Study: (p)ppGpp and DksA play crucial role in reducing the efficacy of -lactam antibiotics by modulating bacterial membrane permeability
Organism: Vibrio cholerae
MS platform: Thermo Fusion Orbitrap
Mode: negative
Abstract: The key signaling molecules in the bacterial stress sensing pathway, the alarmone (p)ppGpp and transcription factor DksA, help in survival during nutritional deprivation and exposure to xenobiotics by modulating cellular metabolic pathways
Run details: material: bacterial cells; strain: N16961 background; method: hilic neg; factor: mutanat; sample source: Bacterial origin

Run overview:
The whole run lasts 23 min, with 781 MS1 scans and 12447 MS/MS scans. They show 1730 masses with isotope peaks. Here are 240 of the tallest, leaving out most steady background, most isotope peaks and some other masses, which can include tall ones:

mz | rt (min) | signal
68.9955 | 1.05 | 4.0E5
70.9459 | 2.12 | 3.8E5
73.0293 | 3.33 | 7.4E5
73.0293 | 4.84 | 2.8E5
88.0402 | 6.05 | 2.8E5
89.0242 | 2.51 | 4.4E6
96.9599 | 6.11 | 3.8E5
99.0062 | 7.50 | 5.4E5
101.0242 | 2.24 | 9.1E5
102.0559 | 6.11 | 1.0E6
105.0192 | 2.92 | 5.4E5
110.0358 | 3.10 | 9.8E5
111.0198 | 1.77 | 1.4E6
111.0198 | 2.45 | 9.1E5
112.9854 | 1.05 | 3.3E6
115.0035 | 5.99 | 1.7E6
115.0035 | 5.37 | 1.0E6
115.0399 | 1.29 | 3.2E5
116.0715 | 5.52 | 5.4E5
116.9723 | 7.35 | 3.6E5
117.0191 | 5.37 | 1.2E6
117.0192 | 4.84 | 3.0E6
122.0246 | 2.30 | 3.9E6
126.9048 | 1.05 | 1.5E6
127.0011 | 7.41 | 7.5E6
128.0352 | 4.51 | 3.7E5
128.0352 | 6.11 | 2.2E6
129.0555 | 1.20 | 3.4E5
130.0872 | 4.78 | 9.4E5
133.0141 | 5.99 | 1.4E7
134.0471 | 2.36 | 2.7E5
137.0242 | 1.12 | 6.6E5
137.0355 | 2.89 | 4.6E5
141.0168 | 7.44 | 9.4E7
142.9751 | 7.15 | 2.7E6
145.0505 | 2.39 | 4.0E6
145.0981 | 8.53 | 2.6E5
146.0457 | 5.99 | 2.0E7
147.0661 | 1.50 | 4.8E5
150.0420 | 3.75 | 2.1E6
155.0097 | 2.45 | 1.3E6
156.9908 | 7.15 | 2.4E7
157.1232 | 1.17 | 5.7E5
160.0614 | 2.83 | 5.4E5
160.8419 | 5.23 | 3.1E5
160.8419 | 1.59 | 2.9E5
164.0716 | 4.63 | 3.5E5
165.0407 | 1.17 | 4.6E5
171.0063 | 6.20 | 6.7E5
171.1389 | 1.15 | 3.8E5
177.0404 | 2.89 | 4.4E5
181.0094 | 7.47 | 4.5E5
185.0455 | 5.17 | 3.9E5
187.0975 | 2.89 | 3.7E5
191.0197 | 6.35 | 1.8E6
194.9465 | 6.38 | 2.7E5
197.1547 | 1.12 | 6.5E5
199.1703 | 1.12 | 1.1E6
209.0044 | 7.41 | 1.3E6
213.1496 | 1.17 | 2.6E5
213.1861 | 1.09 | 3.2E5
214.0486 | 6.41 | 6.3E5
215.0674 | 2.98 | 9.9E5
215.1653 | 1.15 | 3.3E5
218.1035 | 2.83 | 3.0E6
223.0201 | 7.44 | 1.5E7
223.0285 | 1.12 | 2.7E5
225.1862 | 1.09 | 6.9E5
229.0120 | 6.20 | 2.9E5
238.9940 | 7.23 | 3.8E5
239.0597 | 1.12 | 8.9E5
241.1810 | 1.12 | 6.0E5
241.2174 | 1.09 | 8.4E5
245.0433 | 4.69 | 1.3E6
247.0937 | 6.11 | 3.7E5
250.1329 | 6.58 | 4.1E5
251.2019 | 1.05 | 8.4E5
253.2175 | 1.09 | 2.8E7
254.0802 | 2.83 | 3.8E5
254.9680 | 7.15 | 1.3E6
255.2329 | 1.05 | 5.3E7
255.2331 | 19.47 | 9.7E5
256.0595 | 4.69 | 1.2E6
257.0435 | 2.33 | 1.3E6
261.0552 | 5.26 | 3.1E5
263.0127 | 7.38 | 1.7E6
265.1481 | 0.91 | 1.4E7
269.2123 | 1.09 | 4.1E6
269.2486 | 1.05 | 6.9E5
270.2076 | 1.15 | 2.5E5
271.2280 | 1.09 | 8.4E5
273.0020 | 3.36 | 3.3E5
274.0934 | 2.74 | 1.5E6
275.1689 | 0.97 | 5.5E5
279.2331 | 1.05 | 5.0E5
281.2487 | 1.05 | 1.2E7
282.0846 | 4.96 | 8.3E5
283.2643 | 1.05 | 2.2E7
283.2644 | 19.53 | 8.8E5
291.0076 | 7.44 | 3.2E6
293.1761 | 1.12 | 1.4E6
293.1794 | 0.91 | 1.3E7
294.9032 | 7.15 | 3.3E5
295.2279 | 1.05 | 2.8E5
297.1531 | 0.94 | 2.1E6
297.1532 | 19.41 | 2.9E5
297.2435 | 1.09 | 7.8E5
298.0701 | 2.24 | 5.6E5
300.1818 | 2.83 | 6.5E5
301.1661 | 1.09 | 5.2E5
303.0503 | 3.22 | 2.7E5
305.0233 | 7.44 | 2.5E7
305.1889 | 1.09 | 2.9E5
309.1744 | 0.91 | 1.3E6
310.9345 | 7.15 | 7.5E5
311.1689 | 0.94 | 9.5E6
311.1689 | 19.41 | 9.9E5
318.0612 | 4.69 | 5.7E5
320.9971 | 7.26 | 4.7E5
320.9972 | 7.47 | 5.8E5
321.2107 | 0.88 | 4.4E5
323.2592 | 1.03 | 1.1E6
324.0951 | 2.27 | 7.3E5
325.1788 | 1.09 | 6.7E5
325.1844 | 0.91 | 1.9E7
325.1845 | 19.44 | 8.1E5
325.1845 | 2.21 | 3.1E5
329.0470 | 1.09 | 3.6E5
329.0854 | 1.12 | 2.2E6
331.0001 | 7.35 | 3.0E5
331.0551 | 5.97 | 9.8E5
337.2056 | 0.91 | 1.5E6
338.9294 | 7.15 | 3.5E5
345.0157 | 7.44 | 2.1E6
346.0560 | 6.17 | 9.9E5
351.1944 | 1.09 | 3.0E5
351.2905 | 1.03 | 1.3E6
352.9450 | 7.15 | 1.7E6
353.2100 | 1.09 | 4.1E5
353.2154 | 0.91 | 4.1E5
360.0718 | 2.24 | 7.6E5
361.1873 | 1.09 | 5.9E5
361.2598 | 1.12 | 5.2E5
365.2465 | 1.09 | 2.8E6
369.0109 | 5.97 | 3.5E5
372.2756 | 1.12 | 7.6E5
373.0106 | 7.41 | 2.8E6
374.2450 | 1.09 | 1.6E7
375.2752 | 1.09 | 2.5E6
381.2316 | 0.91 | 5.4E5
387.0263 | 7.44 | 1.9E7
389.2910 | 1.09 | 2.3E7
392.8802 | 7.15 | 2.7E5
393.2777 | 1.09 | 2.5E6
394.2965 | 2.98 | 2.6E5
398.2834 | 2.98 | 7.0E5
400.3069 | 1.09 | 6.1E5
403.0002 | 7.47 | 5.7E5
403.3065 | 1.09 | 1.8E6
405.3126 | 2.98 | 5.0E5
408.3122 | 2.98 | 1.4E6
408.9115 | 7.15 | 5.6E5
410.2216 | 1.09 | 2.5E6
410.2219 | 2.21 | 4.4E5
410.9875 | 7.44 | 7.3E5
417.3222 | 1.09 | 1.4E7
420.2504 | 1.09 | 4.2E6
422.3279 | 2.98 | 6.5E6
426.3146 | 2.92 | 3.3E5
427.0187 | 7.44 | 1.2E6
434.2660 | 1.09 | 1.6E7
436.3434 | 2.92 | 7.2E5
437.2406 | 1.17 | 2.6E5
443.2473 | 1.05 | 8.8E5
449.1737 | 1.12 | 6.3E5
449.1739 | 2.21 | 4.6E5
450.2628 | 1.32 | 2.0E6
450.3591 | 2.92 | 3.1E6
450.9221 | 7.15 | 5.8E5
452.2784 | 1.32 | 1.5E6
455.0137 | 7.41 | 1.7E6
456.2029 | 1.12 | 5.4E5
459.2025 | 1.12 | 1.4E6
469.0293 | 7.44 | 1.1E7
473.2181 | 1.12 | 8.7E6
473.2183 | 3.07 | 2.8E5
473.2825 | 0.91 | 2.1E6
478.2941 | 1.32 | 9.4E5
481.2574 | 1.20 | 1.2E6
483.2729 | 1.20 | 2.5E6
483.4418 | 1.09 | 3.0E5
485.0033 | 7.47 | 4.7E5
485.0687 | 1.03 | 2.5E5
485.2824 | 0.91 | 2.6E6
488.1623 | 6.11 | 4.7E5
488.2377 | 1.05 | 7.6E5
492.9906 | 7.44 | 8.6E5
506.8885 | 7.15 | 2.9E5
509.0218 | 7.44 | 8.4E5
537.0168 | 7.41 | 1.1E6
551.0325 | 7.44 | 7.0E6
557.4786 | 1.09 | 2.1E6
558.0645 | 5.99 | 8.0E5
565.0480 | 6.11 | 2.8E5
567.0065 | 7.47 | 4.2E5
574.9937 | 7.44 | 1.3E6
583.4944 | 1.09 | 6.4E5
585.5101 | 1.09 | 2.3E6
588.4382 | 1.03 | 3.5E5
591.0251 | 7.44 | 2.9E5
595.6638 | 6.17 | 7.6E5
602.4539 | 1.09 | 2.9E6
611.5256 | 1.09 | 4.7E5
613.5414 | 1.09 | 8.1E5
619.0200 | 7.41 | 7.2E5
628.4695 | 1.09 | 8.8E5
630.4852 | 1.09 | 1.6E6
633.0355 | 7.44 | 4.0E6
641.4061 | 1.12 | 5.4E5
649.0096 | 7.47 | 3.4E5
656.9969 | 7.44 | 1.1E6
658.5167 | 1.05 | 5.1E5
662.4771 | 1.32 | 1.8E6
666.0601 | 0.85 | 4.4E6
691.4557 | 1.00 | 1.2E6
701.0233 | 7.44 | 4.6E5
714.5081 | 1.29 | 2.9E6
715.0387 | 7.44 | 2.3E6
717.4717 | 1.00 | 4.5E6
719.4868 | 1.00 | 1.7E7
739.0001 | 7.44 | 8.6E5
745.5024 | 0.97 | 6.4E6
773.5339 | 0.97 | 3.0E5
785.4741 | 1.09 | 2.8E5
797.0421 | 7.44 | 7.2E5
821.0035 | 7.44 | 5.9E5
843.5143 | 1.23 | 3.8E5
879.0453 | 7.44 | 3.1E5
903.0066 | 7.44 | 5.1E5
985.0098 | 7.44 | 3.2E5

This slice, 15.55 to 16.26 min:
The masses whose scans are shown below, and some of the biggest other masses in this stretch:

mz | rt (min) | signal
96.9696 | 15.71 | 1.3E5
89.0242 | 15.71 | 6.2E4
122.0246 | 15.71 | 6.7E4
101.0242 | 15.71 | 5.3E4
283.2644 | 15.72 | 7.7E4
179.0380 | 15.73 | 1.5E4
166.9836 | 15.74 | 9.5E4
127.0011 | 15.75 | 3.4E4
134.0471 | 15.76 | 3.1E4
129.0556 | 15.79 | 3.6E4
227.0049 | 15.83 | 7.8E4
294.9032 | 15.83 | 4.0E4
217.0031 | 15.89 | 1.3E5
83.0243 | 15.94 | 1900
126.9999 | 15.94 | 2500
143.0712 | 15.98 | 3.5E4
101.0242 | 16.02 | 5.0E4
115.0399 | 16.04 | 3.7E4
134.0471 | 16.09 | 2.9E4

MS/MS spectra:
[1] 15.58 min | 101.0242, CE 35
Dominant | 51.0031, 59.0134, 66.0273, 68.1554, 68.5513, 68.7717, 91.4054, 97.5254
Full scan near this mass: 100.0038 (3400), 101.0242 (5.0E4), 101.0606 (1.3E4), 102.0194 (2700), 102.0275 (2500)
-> Composition C4H5O3-; not identified further. This scan alone may not settle the call. Some main peaks are unassigned, so the spectrum may be mixed.

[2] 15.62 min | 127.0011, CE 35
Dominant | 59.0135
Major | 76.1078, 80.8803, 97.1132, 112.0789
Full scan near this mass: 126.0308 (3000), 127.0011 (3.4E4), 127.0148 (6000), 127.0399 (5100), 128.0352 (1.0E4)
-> Best ion formula, uncertain: C3H4NaO4-. This ion alone may not settle the call. Confidence 0.68.
Fragment ions:
  59.0135 C2H3O2- (loss of CHNaO2)

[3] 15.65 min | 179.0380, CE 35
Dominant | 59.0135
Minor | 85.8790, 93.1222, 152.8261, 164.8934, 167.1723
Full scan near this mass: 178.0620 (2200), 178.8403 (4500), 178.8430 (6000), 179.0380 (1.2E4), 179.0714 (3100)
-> Formula candidates: C6H11O4S-, score 0.34. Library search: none. The spectrum may be mixed.

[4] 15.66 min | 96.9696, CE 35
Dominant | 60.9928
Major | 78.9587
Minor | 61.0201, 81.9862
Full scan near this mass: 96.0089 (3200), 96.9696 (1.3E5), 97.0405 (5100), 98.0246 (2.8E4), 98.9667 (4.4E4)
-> Likely formula CH3ClO3 ([M-H]-, ion CH2ClO3-). This scan alone may not settle the call. Confidence 0.79.
Fragment ions:
  78.9587 CClO2- (loss of H2O)
  60.9928 CHO3- (loss of HCl)
Candidates, with the chance of each:
  chloromethanetriol, OC(O)(O)Cl as [M-H]-: 23%
  Carbonic acid, O=C(O)O as [M+Cl]-: 6%
  other: 71%

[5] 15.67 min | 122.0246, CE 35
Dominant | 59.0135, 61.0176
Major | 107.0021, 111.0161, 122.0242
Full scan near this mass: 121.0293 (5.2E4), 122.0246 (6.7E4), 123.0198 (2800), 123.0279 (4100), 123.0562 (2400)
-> Composition C6H4NO2-; not identified further. This scan alone may not settle the call.

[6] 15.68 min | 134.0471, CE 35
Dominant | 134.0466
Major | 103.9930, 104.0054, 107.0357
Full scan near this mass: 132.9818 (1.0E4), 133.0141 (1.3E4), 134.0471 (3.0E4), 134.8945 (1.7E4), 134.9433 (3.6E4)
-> Composition C5H4N5-; not identified further. This scan alone may not settle the call.

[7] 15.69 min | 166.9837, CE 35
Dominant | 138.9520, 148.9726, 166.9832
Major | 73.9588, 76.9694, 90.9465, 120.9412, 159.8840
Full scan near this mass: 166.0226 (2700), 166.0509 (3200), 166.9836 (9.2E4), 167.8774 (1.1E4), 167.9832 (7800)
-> Likely inorganic or metal-containing ion. Confidence 0.80.

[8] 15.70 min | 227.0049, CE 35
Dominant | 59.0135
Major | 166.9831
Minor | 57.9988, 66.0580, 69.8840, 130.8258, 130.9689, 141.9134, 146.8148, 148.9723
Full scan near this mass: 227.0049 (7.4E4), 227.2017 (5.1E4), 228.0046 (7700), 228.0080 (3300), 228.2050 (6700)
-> Mass differences fit C2H4O2 to 166.9831. Formula candidates: C6H11O5S2-, score 0.14. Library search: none.

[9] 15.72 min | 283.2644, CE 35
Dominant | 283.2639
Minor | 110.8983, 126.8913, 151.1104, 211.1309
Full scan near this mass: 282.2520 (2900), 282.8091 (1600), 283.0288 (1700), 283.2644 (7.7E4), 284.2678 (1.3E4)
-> Best ion formula, uncertain: C18H35O2-.

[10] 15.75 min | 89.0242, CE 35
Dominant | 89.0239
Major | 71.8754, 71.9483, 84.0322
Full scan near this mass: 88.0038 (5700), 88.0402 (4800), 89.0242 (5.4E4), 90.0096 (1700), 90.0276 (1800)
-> Composition C3H5O3-; not identified further. Possibly formed in the source. Some main peaks are unassigned, so the spectrum may be mixed.

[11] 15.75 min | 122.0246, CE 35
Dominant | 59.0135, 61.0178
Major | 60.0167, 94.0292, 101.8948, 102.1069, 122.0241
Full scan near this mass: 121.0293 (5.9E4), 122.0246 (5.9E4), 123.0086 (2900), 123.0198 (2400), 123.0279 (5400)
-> Likely formula C6H5NO2 ([M-H]-, ion C6H4NO2-).

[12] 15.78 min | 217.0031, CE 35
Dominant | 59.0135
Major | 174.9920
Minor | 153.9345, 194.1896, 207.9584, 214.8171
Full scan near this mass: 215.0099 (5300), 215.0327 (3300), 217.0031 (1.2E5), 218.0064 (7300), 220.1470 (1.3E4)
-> Mass differences fit C2H2O to 174.9920. Formula: undetermined. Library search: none.

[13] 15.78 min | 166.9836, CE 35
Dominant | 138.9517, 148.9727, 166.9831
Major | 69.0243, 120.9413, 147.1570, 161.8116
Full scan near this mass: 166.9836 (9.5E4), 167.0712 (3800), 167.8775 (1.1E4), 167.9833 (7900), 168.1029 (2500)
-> Likely inorganic or metal-containing ion. This scan alone may not settle the call. Confidence 0.78.

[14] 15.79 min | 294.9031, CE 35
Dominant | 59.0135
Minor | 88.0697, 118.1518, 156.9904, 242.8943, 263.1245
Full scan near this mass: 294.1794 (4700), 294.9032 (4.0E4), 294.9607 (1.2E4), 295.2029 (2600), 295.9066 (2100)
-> Reads as salt cluster ion (C4H6O8ClK2-). Confidence 0.95.

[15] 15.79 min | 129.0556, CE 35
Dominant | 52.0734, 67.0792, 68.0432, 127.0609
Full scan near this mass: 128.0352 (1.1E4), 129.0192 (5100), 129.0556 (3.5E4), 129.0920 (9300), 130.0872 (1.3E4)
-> Best ion formula, uncertain: C6H9O3-. This scan alone may not settle the call. Some main peaks are unassigned, so the spectrum may be mixed.

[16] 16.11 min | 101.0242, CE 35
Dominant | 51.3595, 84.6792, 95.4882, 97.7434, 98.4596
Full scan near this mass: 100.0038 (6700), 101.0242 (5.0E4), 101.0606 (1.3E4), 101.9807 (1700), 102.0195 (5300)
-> Best ion formula, uncertain: C4H5O3-. This scan alone may not settle the call. Some main peaks are unassigned, so the spectrum may be mixed.

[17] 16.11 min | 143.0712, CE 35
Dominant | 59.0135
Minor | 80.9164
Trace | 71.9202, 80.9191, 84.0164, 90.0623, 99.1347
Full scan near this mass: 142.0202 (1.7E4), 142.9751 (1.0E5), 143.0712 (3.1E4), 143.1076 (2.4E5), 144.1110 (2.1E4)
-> Likely formula C7H12O3 ([M-H]-, ion C7H11O3-). This scan alone may not settle the call. Confidence 0.83. The spectrum may be mixed.
Fragment ions:
  59.0135 C2H3O2- (loss of C5H8O)

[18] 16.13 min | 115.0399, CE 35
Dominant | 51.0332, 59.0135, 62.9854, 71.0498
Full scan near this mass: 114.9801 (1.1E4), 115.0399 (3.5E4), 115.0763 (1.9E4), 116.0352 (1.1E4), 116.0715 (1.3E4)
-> Best ion formula, uncertain: C5H7O3-. Confidence 0.89. The spectrum may be mixed.
Fragment ions:
  71.0498 C4H7O- (loss of CO2)
  59.0135 C2H3O2- (loss of C3H4O)
Candidates for C5H8O3 [M-H]-, with the chance of each:
  5-oxopentanoate, O=CCCCC(=O)O: 25%
  2-(1-hydroxycyclopropyl)acetic acid, O=C(O)CC1(O)CC1: 4%
  3-Oxopentanoic acid, CCC(=O)CC(=O)O: 3%
  other: 68%

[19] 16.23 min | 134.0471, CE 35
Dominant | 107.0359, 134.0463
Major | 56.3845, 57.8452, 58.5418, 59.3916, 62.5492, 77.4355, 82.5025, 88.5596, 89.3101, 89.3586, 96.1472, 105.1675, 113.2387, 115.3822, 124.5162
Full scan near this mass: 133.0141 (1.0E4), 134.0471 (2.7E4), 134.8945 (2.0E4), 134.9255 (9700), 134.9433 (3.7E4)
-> Composition C5H4N5-; not identified further. This scan alone may not settle the call. Some main peaks are unassigned, so the spectrum may be mixed.

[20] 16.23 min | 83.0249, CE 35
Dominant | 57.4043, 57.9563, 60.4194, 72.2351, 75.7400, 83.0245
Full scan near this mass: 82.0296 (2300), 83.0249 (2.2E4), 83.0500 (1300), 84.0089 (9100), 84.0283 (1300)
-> Best ion formula, uncertain: C3H3N2O-. This scan alone may not settle the call. Some main peaks are unassigned, so the spectrum may be mixed.

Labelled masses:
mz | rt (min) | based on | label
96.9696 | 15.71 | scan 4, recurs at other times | probably CH3ClO3 [M-H]- (perhaps background, or a peak's tail)
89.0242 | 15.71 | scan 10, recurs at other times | probably C3H5O3- (the spectrum may be mixed) (perhaps background, or a peak's tail)
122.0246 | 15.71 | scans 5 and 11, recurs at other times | probably C6H5NO2 [M-H]- (perhaps background, or a peak's tail)
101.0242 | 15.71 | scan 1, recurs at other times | probably C4H5O3- (the spectrum may be mixed) (perhaps background, or a peak's tail)
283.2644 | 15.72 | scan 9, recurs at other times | tentatively C18H35O2- (perhaps background, or a peak's tail)
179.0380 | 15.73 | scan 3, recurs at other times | not assigned (perhaps background, or a peak's tail)
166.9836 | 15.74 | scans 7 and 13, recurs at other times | probably an inorganic or metal-containing ion (perhaps background, or a peak's tail)
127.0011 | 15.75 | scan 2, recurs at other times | tentatively C3H4NaO4- (perhaps background, or a peak's tail)
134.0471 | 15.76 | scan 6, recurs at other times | probably C5H4N5- (perhaps background, or a peak's tail)
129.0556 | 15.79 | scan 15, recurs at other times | tentatively C6H9O3- (the spectrum may be mixed) (perhaps background, or a peak's tail)
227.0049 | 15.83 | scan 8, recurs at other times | not assigned (perhaps background, or a peak's tail)
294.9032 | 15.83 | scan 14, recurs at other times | probably a salt cluster ion (perhaps background, or a peak's tail)
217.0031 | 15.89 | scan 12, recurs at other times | not assigned (perhaps background, or a peak's tail)
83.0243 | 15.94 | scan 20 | tentatively C3H3N2O- (the spectrum may be mixed)
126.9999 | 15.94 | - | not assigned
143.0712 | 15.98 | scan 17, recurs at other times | probably C7H12O3 [M-H]- (the spectrum may be mixed) (perhaps background, or a peak's tail)
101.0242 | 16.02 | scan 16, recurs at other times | tentatively C4H5O3- (the spectrum may be mixed) (perhaps background, or a peak's tail)
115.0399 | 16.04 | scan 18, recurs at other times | tentatively C5H7O3- (the spectrum may be mixed) (perhaps background, or a peak's tail)
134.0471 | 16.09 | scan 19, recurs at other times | probably C5H4N5- (the spectrum may be mixed) (perhaps background, or a peak's tail)